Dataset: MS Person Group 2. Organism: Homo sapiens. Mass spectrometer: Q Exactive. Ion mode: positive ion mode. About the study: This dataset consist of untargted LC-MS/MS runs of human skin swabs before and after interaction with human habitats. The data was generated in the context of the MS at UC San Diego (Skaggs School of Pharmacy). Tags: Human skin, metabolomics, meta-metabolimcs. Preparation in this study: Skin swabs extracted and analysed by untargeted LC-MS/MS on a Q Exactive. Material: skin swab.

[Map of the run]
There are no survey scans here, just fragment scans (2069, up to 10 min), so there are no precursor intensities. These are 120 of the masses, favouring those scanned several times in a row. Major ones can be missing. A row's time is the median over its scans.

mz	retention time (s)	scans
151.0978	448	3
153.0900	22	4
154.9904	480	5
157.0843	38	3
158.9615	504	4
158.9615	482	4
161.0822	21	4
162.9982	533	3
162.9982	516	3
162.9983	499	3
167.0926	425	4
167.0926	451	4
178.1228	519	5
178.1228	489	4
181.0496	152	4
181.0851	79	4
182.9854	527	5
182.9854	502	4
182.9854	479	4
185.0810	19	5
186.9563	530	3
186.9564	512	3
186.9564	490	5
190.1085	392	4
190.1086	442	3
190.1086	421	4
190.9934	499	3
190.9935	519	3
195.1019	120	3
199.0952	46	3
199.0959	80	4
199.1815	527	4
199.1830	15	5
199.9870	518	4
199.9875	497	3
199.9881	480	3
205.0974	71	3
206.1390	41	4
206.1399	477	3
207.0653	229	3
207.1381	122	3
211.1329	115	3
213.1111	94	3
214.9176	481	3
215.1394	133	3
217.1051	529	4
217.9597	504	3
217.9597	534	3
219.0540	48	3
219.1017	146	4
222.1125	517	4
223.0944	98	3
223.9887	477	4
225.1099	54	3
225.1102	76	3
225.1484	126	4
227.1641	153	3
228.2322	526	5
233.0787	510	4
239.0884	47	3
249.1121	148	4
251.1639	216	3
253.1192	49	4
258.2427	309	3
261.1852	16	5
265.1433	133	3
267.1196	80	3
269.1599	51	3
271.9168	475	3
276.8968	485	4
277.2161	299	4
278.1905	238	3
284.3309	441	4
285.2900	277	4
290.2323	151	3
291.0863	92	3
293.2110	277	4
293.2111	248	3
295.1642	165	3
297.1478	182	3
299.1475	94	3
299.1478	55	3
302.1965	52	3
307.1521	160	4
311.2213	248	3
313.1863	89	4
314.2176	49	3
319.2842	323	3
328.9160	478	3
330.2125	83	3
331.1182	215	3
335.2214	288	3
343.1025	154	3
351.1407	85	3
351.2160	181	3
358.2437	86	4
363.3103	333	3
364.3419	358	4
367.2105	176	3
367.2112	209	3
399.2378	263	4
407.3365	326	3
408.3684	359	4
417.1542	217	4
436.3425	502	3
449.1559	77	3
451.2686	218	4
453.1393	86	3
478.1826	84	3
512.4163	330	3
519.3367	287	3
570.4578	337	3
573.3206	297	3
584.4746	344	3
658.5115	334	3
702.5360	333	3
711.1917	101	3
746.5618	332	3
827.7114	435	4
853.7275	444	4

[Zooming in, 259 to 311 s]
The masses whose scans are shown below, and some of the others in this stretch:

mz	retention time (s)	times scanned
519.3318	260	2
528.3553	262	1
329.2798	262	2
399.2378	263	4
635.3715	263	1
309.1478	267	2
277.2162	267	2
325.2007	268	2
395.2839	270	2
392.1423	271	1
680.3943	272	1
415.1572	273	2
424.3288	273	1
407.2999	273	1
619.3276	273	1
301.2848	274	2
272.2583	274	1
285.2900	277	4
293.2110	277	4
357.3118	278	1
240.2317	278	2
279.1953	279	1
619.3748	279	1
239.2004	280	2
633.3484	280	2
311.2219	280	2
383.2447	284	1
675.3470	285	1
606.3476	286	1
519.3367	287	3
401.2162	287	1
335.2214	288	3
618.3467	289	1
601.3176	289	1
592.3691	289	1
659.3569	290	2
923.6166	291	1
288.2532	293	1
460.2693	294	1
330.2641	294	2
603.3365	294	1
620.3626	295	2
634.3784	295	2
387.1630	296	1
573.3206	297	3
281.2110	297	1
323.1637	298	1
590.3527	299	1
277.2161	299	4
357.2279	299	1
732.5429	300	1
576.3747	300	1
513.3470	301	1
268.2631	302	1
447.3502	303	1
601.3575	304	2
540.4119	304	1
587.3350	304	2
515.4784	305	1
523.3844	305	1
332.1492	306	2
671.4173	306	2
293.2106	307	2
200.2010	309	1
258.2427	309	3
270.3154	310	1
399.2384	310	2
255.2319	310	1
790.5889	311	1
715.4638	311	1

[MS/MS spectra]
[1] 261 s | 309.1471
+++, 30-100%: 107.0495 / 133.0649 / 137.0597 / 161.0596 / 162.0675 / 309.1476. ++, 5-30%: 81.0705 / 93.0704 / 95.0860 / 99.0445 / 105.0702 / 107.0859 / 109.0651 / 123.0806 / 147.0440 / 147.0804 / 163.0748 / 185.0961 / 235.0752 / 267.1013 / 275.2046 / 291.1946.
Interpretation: Composition C20H21O3+; not identified further.
Peak formulas, by exact mass: m/z 309.1476 precursor | m/z 267.1013 C17H15O3+ loss of C3H6 | m/z 235.0752 C16H11O2+ loss of C4H10O | m/z 185.0961 C13H13O+ loss of C7H8O2 | m/z 163.0748 C10H11O2+ loss of C10H10O | m/z 162.0675 C10H10O2+• | m/z 161.0596 C10H9O2+ loss of C10H12O | m/z 147.0804 C10H11O+ loss of C10H10O2 | m/z 147.0440 C9H7O2+ loss of C11H14O | m/z 137.0597 C8H9O2+ loss of C12H12O | m/z 133.0649 C9H9O+ loss of C11H12O2 | m/z 123.0806 C8H11O+ loss of C12H10O2 | m/z 109.0651 C7H9O+ | m/z 107.0859 C8H11+ | m/z 107.0495 C7H7O+ | m/z 105.0702 C8H9+ | m/z 99.0445 C5H7O2+ | m/z 95.0860 C7H11+ | m/z 93.0704 C7H9+ | m/z 81.0705 C6H9+

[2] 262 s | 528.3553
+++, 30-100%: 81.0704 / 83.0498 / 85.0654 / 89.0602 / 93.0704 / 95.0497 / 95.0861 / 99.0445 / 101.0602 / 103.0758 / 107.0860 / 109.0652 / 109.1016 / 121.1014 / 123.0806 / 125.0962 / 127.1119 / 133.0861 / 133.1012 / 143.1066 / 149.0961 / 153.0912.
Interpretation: Small ions: 149.0961 C10H13O+, 143.1066 C8H15O2+, 133.1012 C10H13+, 133.0861 C6H13O3+, 127.1119 C8H15O+, 125.0962 C8H13O+, 123.0806 C8H11O+, 121.1014 C9H13+, 109.1016 C8H13+, 109.0652 C7H9O+, 107.0860 C8H11+, 103.0758 C5H11O2+, 101.0602 C5H9O2+, 99.0445 C5H7O2+, 95.0861 C7H11+, 95.0497 C6H7O+, 93.0704 C7H9+, 89.0602 C4H9O2+, 85.0654 C5H9O+, 83.0498 C5H7O+, 81.0704 C6H9+. Possible markers: 133.0861 (polyethylene glycol unit), 89.0602 (polyethylene glycol unit). Formula: undetermined. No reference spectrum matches.

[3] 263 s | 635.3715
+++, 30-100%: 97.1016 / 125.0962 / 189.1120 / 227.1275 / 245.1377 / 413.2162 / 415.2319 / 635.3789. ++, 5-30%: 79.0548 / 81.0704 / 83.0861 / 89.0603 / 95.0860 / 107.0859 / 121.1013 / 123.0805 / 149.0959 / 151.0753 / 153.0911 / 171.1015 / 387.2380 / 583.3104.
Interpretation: Small ions: 171.1015 C9H15O3+, 149.0959 C10H13O+, 125.0962 C8H13O+, 123.0805 C8H11O+, 121.1013 C9H13+, 107.0859 C8H11+, 97.1016 C7H13+, 95.0860 C7H11+, 89.0603 C4H9O2+, 83.0861 C6H11+, 81.0704 C6H9+, 79.0548 C6H7+. Possible markers: 89.0603 (polyethylene glycol unit). Ranked ion formulas (unconfirmed): C35H56O8P+, score 0.34. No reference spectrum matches.

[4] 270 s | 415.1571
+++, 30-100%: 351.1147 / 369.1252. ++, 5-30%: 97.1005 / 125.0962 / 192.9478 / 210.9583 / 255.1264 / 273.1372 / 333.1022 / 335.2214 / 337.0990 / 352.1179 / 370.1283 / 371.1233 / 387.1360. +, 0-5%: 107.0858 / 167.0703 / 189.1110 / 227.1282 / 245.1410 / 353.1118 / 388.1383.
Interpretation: Ion formula probably C17H28NaO10+. This spectrum alone may not be enough to confirm it. Much of the strong signal is not assigned to this ion.

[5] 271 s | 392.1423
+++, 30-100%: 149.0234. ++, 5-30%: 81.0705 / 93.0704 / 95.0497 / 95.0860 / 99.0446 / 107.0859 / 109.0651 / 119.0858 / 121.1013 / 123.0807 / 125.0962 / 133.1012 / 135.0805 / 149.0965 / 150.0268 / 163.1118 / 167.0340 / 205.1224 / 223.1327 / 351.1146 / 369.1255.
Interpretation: Small ions: 163.1118 C11H15O+, 149.0965 C10H13O+, 135.0805 C9H11O+, 133.1012 C10H13+, 125.0962 C8H13O+, 123.0807 C8H11O+, 121.1013 C9H13+, 119.0858 C9H11+, 109.0651 C7H9O+, 107.0859 C8H11+, 99.0446 C5H7O2+, 95.0860 C7H11+, 95.0497 C6H7O+, 93.0704 C7H9+, 81.0705 C6H9+. Formula: undetermined. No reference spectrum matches.

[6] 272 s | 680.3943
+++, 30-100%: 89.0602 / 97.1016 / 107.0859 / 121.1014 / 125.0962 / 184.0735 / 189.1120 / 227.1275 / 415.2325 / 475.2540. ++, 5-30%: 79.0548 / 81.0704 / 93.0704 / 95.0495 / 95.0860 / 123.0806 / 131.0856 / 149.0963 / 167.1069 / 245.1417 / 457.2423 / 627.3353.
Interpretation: Small ions: 149.0963 C10H13O+, 131.0856 C10H11+, 125.0962 C8H13O+, 123.0806 C8H11O+, 121.1014 C9H13+, 107.0859 C8H11+, 97.1016 C7H13+, 95.0860 C7H11+, 95.0495 C6H7O+, 93.0704 C7H9+, 89.0602 C4H9O2+, 81.0704 C6H9+, 79.0548 C6H7+. Possible markers: 89.0602 (polyethylene glycol unit). Formula: undetermined. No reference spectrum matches.

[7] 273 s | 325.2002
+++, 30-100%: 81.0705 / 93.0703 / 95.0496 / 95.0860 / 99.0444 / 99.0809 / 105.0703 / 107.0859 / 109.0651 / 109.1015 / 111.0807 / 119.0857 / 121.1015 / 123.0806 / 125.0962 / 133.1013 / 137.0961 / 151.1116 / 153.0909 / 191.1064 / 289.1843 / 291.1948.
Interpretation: Tentatively the lipid FA 18:4;O3 (C18H28O5, [M+H]+).
Peak formulas, by exact mass: m/z 191.1064 C12H15O2+ loss of C6H14O3 | m/z 153.0909 C9H13O2+ loss of C9H16O3 | m/z 151.1116 C10H15O+ loss of C8H14O4 | m/z 137.0961 C9H13O+ loss of C9H16O4 | m/z 133.1013 C10H13+ loss of C8H16O5 | m/z 125.0962 C8H13O+ | m/z 123.0806 C8H11O+ | m/z 121.1015 C9H13+ | m/z 119.0857 C9H11+ | m/z 111.0807 C7H11O+ | m/z 109.1015 C8H13+ | m/z 109.0651 C7H9O+ | m/z 107.0859 C8H11+ | m/z 105.0703 C8H9+ | m/z 99.0809 C6H11O+ | m/z 99.0444 C5H7O2+ | m/z 95.0860 C7H11+ | m/z 95.0496 C6H7O+ | m/z 93.0703 C7H9+ | m/z 81.0705 C6H9+

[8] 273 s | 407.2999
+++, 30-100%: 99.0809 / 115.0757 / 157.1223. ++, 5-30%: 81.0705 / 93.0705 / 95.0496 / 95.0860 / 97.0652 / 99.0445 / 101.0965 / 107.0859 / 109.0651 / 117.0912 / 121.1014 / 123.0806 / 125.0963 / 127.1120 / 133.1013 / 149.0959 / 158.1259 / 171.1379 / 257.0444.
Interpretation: C21H43O7+; most likely C21H42O7 as [M+H]+. No structure assigned.
Ranked candidates for C21H42O7 [M+H]+: C=CCOCC(C)OCC(C)OCC(C)OCC(C)OCC(C)OCC(C)O (0.46) | something else (0.54)
Peak formulas, by exact mass: m/z 171.1379 C10H19O2+ | m/z 157.1223 C9H17O2+ | m/z 149.0959 C10H13O+ | m/z 133.1013 C10H13+ | m/z 127.1120 C8H15O+ | m/z 125.0963 C8H13O+ | m/z 123.0806 C8H11O+ | m/z 121.1014 C9H13+ | m/z 117.0912 C6H13O2+ | m/z 115.0757 C6H11O2+ | m/z 109.0651 C7H9O+ | m/z 107.0859 C8H11+ | m/z 101.0965 C6H13O+ | m/z 99.0809 C6H11O+ | m/z 99.0445 C5H7O2+ | m/z 97.0652 C6H9O+ | m/z 95.0860 C7H11+ | m/z 95.0496 C6H7O+ | m/z 93.0705 C7H9+ | m/z 81.0705 C6H9+

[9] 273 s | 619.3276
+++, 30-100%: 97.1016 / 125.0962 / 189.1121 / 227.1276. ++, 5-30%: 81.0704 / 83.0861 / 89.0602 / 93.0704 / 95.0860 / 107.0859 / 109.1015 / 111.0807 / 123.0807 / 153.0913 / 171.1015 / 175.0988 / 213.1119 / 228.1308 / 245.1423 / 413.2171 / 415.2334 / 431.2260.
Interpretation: Ranked ion formulas (unconfirmed): C37H47O8+, score 0.59; C32H52NaO8S+, score 0.11. Top candidate: [M+H]+ of C37H46O8. If C37H47O8+: peaks explained: 415.2334 C21H35O8+, 413.2171 C21H33O8+, 227.1276 C12H19O4+, 213.1119 C11H17O4+, 189.1121 C9H17O4+, 171.1015 C9H15O3+, 153.0913 C9H13O2+, 125.0962 C8H13O+, 123.0807 C8H11O+, 111.0807 C7H11O+, 109.1015 C8H13+, 107.0859 C8H11+, 97.1016 C7H13+, 95.0860 C7H11+, 93.0704 C7H9+, 83.0861 C6H11+, 81.0704 C6H9+. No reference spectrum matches.

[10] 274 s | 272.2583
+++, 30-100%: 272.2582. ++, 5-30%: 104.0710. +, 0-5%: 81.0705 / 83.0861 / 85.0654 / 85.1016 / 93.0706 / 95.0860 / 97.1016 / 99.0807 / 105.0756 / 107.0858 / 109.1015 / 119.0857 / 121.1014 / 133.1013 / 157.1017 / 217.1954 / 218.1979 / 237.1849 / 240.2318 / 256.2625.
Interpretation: Composition C16H34NO2+; not identified further.
Peak formulas, by exact mass: m/z 272.2582 precursor | m/z 240.2318 C15H30NO+ loss of CH4O | m/z 133.1013 C10H13+ | m/z 121.1014 C9H13+ | m/z 109.1015 C8H13+ | m/z 107.0858 C8H11+ | m/z 104.0710 C4H10NO2+ loss of C12H24 | m/z 99.0807 C6H11O+ loss of C10H23NO | m/z 95.0860 C7H11+ | m/z 85.1016 C6H13+ loss of C10H21NO2 | m/z 85.0654 C5H9O+ loss of C11H25NO | m/z 83.0861 C6H11+ loss of C10H23NO2 | m/z 81.0705 C6H9+

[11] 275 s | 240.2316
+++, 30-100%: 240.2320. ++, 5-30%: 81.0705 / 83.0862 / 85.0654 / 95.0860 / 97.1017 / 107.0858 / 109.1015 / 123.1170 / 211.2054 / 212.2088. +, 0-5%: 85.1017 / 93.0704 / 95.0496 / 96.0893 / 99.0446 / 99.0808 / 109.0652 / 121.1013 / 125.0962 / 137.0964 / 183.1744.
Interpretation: Ion formula probably C15H30NO+.
Peak formulas, by exact mass: m/z 240.2320 precursor | m/z 211.2054 C14H27O+ loss of CH3N | m/z 183.1744 C12H23O+ loss of C3H7N | m/z 125.0962 C8H13O+ loss of C7H17N | m/z 123.1170 C9H15+ loss of C6H15NO | m/z 121.1013 C9H13+ | m/z 109.1015 C8H13+ loss of C7H17NO | m/z 109.0652 C7H9O+ | m/z 107.0858 C8H11+ | m/z 99.0808 C6H11O+ loss of C9H19N | m/z 97.1017 C7H13+ loss of C8H17NO | m/z 95.0860 C7H11+ loss of C8H19NO | m/z 95.0496 C6H7O+ | m/z 93.0704 C7H9+ | m/z 85.1017 C6H13+ loss of C9H17NO | m/z 85.0654 C5H9O+ loss of C10H21N | m/z 83.0862 C6H11+ loss of C9H19NO | m/z 81.0705 C6H9+ loss of C9H21NO

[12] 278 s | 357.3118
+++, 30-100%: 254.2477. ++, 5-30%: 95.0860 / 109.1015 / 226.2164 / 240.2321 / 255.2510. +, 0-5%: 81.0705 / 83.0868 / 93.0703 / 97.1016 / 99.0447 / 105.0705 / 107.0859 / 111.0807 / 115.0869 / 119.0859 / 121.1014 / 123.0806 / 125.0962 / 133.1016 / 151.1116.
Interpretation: C20H41N2O3+; most likely C20H40N2O3 as [M+H]+. No structure assigned.
Peak formulas, by exact mass: m/z 254.2477 C16H32NO+ loss of C4H9NO2 | m/z 240.2321 C15H30NO+ loss of C5H11NO2 | m/z 226.2164 C14H28NO+ loss of C6H13NO2 | m/z 115.0869 C5H11N2O+ | m/z 109.1015 C8H13+ | m/z 107.0859 C8H11+ | m/z 95.0860 C7H11+ | m/z 81.0705 C6H9+

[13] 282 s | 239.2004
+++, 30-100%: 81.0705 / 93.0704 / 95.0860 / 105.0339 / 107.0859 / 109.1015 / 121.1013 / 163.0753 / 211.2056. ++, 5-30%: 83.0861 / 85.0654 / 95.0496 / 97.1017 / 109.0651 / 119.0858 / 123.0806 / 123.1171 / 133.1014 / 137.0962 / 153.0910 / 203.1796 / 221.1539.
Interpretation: Composition C15H27O2+; not identified further.
Peak formulas, by exact mass: m/z 211.2056 C14H27O+ loss of CO | m/z 203.1796 C15H23+ loss of 2 H2O | m/z 153.0910 C9H13O2+ loss of C6H14 | m/z 137.0962 C9H13O+ loss of C6H14O | m/z 123.1171 C9H15+ loss of C6H12O2 | m/z 123.0806 C8H11O+ loss of C7H16O | m/z 121.1013 C9H13+ loss of C6H14O2 | m/z 119.0858 C9H11+ | m/z 109.1015 C8H13+ loss of C7H14O2 | m/z 109.0651 C7H9O+ loss of C8H18O | m/z 107.0859 C8H11+ loss of C7H16O2 | m/z 97.1017 C7H13+ loss of C8H14O2 | m/z 95.0860 C7H11+ loss of C8H16O2 | m/z 95.0496 C6H7O+ loss of C9H20O | m/z 93.0704 C7H9+ loss of C8H18O2 | m/z 85.0654 C5H9O+ loss of C10H18O | m/z 83.0861 C6H11+ loss of C9H16O2 | m/z 81.0705 C6H9+ loss of C9H18O2

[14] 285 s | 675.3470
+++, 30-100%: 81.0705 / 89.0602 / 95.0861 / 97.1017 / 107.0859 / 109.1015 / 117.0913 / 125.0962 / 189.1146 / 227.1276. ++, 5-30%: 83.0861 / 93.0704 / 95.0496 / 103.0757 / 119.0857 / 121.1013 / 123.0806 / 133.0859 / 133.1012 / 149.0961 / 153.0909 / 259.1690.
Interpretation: Small ions: 149.0961 C10H13O+, 133.1012 C10H13+, 133.0859 C6H13O3+, 125.0962 C8H13O+, 123.0806 C8H11O+, 121.1013 C9H13+, 119.0857 C9H11+, 117.0913 C6H13O2+, 109.1015 C8H13+, 107.0859 C8H11+, 103.0757 C5H11O2+, 97.1017 C7H13+, 95.0861 C7H11+, 95.0496 C6H7O+, 93.0704 C7H9+, 89.0602 C4H9O2+, 83.0861 C6H11+, 81.0705 C6H9+. Possible markers: 133.0859 (polyethylene glycol unit), 89.0602 (polyethylene glycol unit). Formula: undetermined. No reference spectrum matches.

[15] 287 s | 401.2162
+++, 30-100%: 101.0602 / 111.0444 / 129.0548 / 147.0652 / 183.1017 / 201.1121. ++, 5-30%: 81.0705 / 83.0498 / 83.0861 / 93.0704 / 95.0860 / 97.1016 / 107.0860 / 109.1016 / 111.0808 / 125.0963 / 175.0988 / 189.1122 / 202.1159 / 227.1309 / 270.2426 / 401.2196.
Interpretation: Composition C20H33O8+; not identified further.
Peak formulas, by exact mass: m/z 401.2196 precursor | m/z 201.1121 C10H17O4+ | m/z 189.1122 C9H17O4+ | m/z 183.1017 C10H15O3+ | m/z 147.0652 C6H11O4+ | m/z 129.0548 C6H9O3+ | m/z 125.0963 C8H13O+ | m/z 111.0808 C7H11O+ | m/z 111.0444 C6H7O2+ | m/z 109.1016 C8H13+ | m/z 107.0860 C8H11+ | m/z 101.0602 C5H9O2+ | m/z 97.1016 C7H13+ | m/z 95.0860 C7H11+ | m/z 93.0704 C7H9+ | m/z 83.0861 C6H11+ | m/z 83.0498 C5H7O+ | m/z 81.0705 C6H9+

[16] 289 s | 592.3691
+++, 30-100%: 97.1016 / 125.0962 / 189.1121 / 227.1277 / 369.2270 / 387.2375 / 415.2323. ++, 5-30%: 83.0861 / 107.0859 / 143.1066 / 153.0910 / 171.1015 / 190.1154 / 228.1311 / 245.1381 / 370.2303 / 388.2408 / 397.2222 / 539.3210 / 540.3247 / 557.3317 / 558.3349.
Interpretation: C29H54NO11+; most likely C29H50O11 as [M+NH4]+. No structure assigned.
Peak formulas, by exact mass: m/z 557.3317 C29H49O10+ loss of H2O + NH3 | m/z 539.3210 C29H47O9+ loss of 2 H2O + NH3 | m/z 415.2323 C21H35O8+ loss of C8H19NO3 | m/z 387.2375 C20H35O7+ | m/z 369.2270 C20H33O6+ | m/z 245.1381 C12H21O5+ | m/z 227.1277 C12H19O4+ | m/z 189.1121 C9H17O4+ | m/z 171.1015 C9H15O3+ | m/z 153.0910 C9H13O2+ | m/z 143.1066 C8H15O2+ | m/z 125.0962 C8H13O+ | m/z 107.0859 C8H11+ | m/z 97.1016 C7H13+ | m/z 83.0861 C6H11+

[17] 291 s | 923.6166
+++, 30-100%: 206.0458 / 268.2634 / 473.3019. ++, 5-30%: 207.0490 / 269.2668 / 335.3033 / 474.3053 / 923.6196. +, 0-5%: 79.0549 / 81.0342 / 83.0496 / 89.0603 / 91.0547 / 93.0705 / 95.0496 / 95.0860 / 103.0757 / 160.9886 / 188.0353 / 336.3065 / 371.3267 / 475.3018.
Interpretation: Ion formula probably C44H92N4NaO10S2+. Another ion of the same compound would help confirm this.
Peak formulas, by exact mass: m/z 923.6196 precursor | m/z 268.2634 C17H34NO+

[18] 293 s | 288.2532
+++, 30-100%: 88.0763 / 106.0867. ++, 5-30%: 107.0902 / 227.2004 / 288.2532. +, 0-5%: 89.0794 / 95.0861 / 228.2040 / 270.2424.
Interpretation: [M+H]+ of C16H33NO3: Lauryl diethanolamide, CCCCCCCCCCCC(=O)N(CCO)CCO, or an isomer much like it.
Ranked candidates for C16H33NO3 [M+H]+: Lauryl diethanolamide, CCCCCCCCCCCC(=O)N(CCO)CCO (0.16) | something else (0.84)
Peak formulas, by exact mass: m/z 288.2532 precursor | m/z 227.2004 C14H27O2+ loss of C2H7NO | m/z 106.0867 C4H12NO2+ loss of C12H22O | m/z 88.0763 C4H10NO+

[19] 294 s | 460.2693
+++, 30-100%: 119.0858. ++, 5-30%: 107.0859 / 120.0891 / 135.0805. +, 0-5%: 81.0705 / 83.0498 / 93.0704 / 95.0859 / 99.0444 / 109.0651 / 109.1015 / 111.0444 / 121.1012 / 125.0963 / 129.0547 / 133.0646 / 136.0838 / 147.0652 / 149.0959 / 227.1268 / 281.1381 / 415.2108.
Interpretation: C26H38NO6+ fits the precursor's mass; [M+NH4]+ of C26H34O6. Structure not assigned.
Peak formulas, by exact mass: m/z 415.2108 C24H31O6+ loss of C2H7N | m/z 135.0805 C9H11O+ | m/z 125.0963 C8H13O+ | m/z 119.0858 C9H11+ | m/z 107.0859 C8H11+

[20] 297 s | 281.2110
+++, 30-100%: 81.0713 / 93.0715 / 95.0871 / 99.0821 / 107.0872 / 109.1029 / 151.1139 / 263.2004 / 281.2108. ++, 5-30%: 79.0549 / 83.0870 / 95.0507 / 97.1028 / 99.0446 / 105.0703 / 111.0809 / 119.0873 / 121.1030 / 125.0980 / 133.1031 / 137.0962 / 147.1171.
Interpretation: Composition C17H29O3+; not identified further. This scan alone may not settle the call. Much of the strong signal is not assigned to this ion.

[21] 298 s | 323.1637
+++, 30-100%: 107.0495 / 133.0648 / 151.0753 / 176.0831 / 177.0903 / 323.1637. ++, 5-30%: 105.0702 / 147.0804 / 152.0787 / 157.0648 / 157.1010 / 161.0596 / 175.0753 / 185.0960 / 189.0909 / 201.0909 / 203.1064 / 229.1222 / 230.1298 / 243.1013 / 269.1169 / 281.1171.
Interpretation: The ion is best explained as C21H23O3+.
Peak formulas, by exact mass: m/z 323.1637 precursor | m/z 281.1171 C18H17O3+ loss of C3H6 | m/z 269.1169 C17H17O3+ loss of C4H6 | m/z 243.1013 C15H15O3+ loss of C6H8 | m/z 230.1298 C15H18O2+• | m/z 229.1222 C15H17O2+ loss of C6H6O | m/z 203.1064 C13H15O2+ loss of C8H8O | m/z 201.0909 C13H13O2+ loss of C8H10O | m/z 189.0909 C12H13O2+ loss of C9H10O | m/z 185.0960 C13H13O+ loss of C8H10O2 | m/z 177.0903 C11H13O2+ loss of C10H10O | m/z 176.0831 C11H12O2+• | m/z 175.0753 C11H11O2+ loss of C10H12O | m/z 161.0596 C10H9O2+ loss of C11H14O | m/z 157.1010 C12H13+ loss of C9H10O3 | m/z 157.0648 C11H9O+ loss of C10H14O2 | m/z 151.0753 C9H11O2+ loss of C12H12O | m/z 147.0804 C10H11O+ loss of C11H12O2 | m/z 133.0648 C9H9O+ loss of C12H14O2 | m/z 107.0495 C7H7O+ | m/z 105.0702 C8H9+

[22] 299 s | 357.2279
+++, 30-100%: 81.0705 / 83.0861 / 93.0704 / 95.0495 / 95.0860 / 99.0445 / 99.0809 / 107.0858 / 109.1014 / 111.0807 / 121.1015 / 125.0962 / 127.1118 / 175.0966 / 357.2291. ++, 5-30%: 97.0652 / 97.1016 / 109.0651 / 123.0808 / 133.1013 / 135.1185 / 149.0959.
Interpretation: Level 4: C19H33O6+.
Peak formulas, by exact mass: m/z 357.2291 precursor | m/z 175.0966 C8H15O4+ loss of C11H18O2 | m/z 149.0959 C10H13O+ | m/z 133.1013 C10H13+ | m/z 127.1118 C8H15O+ | m/z 125.0962 C8H13O+ | m/z 123.0808 C8H11O+ | m/z 121.1015 C9H13+ | m/z 111.0807 C7H11O+ | m/z 109.1014 C8H13+ | m/z 109.0651 C7H9O+ | m/z 107.0858 C8H11+ | m/z 99.0809 C6H11O+ | m/z 99.0445 C5H7O2+ | m/z 97.1016 C7H13+ | m/z 97.0652 C6H9O+ | m/z 95.0860 C7H11+ | m/z 95.0495 C6H7O+ | m/z 93.0704 C7H9+ | m/z 83.0861 C6H11+ | m/z 81.0705 C6H9+

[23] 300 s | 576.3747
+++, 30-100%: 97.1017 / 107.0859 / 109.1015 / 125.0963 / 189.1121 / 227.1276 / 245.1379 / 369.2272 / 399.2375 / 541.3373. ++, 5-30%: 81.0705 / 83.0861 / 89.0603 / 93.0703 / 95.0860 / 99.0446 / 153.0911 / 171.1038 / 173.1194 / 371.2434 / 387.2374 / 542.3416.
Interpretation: Composition C29H54NO10+; not identified further.
Peak formulas, by exact mass: m/z 541.3373 C29H49O9+ loss of H2O + NH3 | m/z 399.2375 C21H35O7+ loss of C8H19NO3 | m/z 387.2374 C20H35O7+ loss of C9H19NO3 | m/z 371.2434 C20H35O6+ | m/z 369.2272 C20H33O6+ | m/z 245.1379 C12H21O5+ | m/z 227.1276 C12H19O4+ | m/z 189.1121 C9H17O4+ | m/z 173.1194 C12H15N+• | m/z 171.1038 C12H13N+• | m/z 153.0911 C9H13O2+ | m/z 125.0963 C8H13O+ | m/z 109.1015 C8H13+ | m/z 107.0859 C8H11+ | m/z 99.0446 C5H7O2+ | m/z 97.1017 C7H13+ | m/z 95.0860 C7H11+ | m/z 93.0703 C7H9+ | m/z 89.0603 C4H9O2+ | m/z 83.0861 C6H11+ | m/z 81.0705 C6H9+

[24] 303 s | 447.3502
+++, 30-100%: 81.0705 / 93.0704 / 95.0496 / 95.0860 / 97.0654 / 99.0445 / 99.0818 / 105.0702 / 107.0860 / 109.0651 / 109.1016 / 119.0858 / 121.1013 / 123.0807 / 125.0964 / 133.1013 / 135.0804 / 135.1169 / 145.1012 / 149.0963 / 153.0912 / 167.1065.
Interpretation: Small ions: 149.0963 C10H13O+, 145.1012 C11H13+, 135.1169 C10H15+, 135.0804 C9H11O+, 133.1013 C10H13+, 125.0964 C8H13O+, 123.0807 C8H11O+, 121.1013 C9H13+, 119.0858 C9H11+, 109.1016 C8H13+, 109.0651 C7H9O+, 107.0860 C8H11+, 105.0702 C8H9+, 99.0445 C5H7O2+, 97.0654 C6H9O+, 95.0860 C7H11+, 95.0496 C6H7O+, 93.0704 C7H9+, 81.0705 C6H9+. Ranked ion formulas (unconfirmed): C25H51O4S+, score 0.43. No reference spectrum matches.

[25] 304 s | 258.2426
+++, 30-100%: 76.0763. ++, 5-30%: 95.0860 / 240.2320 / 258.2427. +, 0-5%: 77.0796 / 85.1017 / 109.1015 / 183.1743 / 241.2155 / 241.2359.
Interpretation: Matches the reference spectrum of Lauric isopropanolamide. Formula C15H31NO2, ion [M+H]+, structure CCCCCCCCCCCC(=O)NCC(C)O. The spectrum does not place double bonds or branches.
Peak formulas, by exact mass: m/z 258.2427 precursor | m/z 241.2155 C15H29O2+ loss of NH3 | m/z 240.2320 C15H30NO+ loss of H2O | m/z 183.1743 C12H23O+ loss of C3H9NO | m/z 109.1015 C8H13+ | m/z 95.0860 C7H11+ | m/z 85.1017 C6H13+ loss of C9H19NO2 | m/z 76.0763 C3H10NO+ loss of C12H22O

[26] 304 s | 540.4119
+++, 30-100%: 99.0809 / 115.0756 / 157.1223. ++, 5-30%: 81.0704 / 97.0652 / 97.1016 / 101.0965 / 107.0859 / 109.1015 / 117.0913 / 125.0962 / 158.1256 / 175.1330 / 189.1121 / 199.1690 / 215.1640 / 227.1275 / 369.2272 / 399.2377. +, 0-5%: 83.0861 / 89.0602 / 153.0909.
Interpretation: C27H58NO9+; most likely C27H54O9 as [M+NH4]+. No structure assigned.
Ranked candidates for C27H54O9 [M+NH4]+: C=CCOCC(C)OCC(C)OCC(C)OCC(C)OCC(C)OCC(C)OCC(C)OCC(C)O (in silico) (0.20) | something else (0.80)
Peak formulas, by exact mass: m/z 227.1275 C12H19O4+ | m/z 215.1640 C12H23O3+ | m/z 199.1690 C12H23O2+ | m/z 189.1121 C9H17O4+ | m/z 175.1330 C9H19O3+ | m/z 157.1223 C9H17O2+ | m/z 153.0909 C9H13O2+ | m/z 125.0962 C8H13O+ | m/z 117.0913 C6H13O2+ | m/z 115.0756 C6H11O2+ | m/z 109.1015 C8H13+ | m/z 107.0859 C8H11+ | m/z 101.0965 C6H13O+ | m/z 99.0809 C6H11O+ | m/z 97.1016 C7H13+ | m/z 97.0652 C6H9O+ | m/z 89.0602 C4H9O2+ | m/z 83.0861 C6H11+ | m/z 81.0704 C6H9+

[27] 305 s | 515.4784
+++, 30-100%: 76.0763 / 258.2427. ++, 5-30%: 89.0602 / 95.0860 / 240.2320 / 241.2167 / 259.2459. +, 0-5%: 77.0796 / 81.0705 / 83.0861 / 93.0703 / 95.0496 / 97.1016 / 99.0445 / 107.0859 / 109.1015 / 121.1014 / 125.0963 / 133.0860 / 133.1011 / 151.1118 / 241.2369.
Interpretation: Elutes with scan 25, and together they fit one molecule, C15H31NO2, as [M+H]+ there and [2M+H]+ here. That would make the ion C30H63N2O4+.
Peak formulas, by exact mass: m/z 258.2427 C15H32NO2+ | m/z 241.2167 C15H29O2+ | m/z 240.2320 C15H30NO+ | m/z 109.1015 C8H13+ | m/z 95.0860 C7H11+ | m/z 81.0705 C6H9+ | m/z 76.0763 C3H10NO+

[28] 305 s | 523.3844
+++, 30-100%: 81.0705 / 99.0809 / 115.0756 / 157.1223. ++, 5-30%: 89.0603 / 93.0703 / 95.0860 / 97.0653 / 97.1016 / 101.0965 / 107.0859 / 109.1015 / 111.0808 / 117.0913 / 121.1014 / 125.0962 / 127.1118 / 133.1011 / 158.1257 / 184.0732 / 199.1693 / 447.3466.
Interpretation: Comes out with scan 26, and the two masses fit one molecule, C27H54O9, as [M+NH4]+ there and [M+H]+ here. The ion is then C27H55O9+.
Peak formulas, by exact mass: m/z 199.1693 C12H23O2+ | m/z 157.1223 C9H17O2+ | m/z 133.1011 C10H13+ | m/z 127.1118 C8H15O+ | m/z 125.0962 C8H13O+ | m/z 121.1014 C9H13+ | m/z 117.0913 C6H13O2+ | m/z 115.0756 C6H11O2+ | m/z 111.0808 C7H11O+ | m/z 109.1015 C8H13+ | m/z 107.0859 C8H11+ | m/z 101.0965 C6H13O+ | m/z 99.0809 C6H11O+ | m/z 97.1016 C7H13+ | m/z 97.0653 C6H9O+ | m/z 95.0860 C7H11+ | m/z 93.0703 C7H9+ | m/z 89.0603 C4H9O2+ | m/z 81.0705 C6H9+

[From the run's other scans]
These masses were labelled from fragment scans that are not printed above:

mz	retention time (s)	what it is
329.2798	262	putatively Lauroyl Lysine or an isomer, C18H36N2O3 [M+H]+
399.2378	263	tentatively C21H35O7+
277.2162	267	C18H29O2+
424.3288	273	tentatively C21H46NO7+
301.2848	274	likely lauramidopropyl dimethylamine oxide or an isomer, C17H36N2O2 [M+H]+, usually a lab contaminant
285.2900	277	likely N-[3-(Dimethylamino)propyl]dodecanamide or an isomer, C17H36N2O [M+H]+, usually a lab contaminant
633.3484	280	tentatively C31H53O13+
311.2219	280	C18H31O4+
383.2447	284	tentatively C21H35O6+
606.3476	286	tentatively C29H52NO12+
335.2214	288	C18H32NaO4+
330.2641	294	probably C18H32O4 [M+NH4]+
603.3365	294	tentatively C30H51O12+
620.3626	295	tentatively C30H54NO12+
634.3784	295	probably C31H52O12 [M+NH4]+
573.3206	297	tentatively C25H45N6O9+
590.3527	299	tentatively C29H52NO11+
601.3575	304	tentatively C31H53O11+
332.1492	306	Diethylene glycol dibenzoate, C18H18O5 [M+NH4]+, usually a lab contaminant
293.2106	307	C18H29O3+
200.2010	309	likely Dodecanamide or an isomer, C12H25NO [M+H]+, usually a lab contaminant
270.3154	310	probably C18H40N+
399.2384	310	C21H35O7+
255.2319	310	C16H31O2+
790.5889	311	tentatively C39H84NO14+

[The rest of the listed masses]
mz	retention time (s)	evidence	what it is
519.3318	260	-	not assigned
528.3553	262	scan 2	not assigned
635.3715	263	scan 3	not assigned
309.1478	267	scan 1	C20H21O3+
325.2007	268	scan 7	tentatively FA 18:4;O3, C18H28O5 [M+H]+
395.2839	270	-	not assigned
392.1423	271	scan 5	not assigned
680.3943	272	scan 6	not assigned
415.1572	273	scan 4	tentatively C17H28NaO10+ (the spectrum may be mixed)
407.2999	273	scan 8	probably C21H42O7 [M+H]+
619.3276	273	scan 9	not assigned
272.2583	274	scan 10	C16H34NO2+
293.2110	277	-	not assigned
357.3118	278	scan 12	probably C20H40N2O3 [M+H]+
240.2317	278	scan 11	tentatively C15H30NO+
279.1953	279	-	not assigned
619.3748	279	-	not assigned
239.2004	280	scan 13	C15H27O2+
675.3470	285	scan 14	not assigned
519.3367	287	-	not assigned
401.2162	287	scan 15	C20H33O8+
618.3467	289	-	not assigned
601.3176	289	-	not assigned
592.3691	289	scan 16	probably C29H50O11 [M+NH4]+
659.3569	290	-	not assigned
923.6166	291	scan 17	tentatively C44H92N4NaO10S2+
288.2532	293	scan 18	Lauryl diethanolamide or an isomer, C16H33NO3 [M+H]+, usually a lab contaminant
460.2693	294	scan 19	probably C26H34O6 [M+NH4]+
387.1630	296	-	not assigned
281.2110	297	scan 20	probably C17H29O3+ (the spectrum may be mixed)
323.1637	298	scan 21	C21H23O3+
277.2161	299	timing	probably [M+H-2H2O]+ of the molecule that gives 330.2641 (C18H32O4)
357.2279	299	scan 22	C19H33O6+
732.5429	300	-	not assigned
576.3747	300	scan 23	C29H54NO10+
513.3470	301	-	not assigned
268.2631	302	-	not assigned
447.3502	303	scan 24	not assigned
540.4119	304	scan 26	probably C27H54O9 [M+NH4]+
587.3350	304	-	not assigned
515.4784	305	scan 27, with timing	probably [2M+H]+ of the molecule that gives 258.2427 (putatively Lauric isopropanolamide or an isomer)
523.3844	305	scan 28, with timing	probably [M+H]+ of the molecule that gives 540.4119 (C27H54O9)
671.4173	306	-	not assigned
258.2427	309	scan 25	putatively Lauric isopropanolamide or an isomer, C15H31NO2 [M+H]+
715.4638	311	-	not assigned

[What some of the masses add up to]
- At 294 s, 2 masses probably come from one molecule, C18H32O4: 330.2641 [M+NH4]+ and 277.2161 [M+H-2H2O]+.
- At 304 s, 2 masses probably come from one molecule, C27H54O9: 540.4119 [M+NH4]+ and 523.3844 [M+H]+.
- At 309 s, 2 masses probably come from one molecule, putatively Lauric isopropanolamide or an isomer (C15H31NO2): 258.2427 [M+H]+ and 515.4784 [2M+H]+.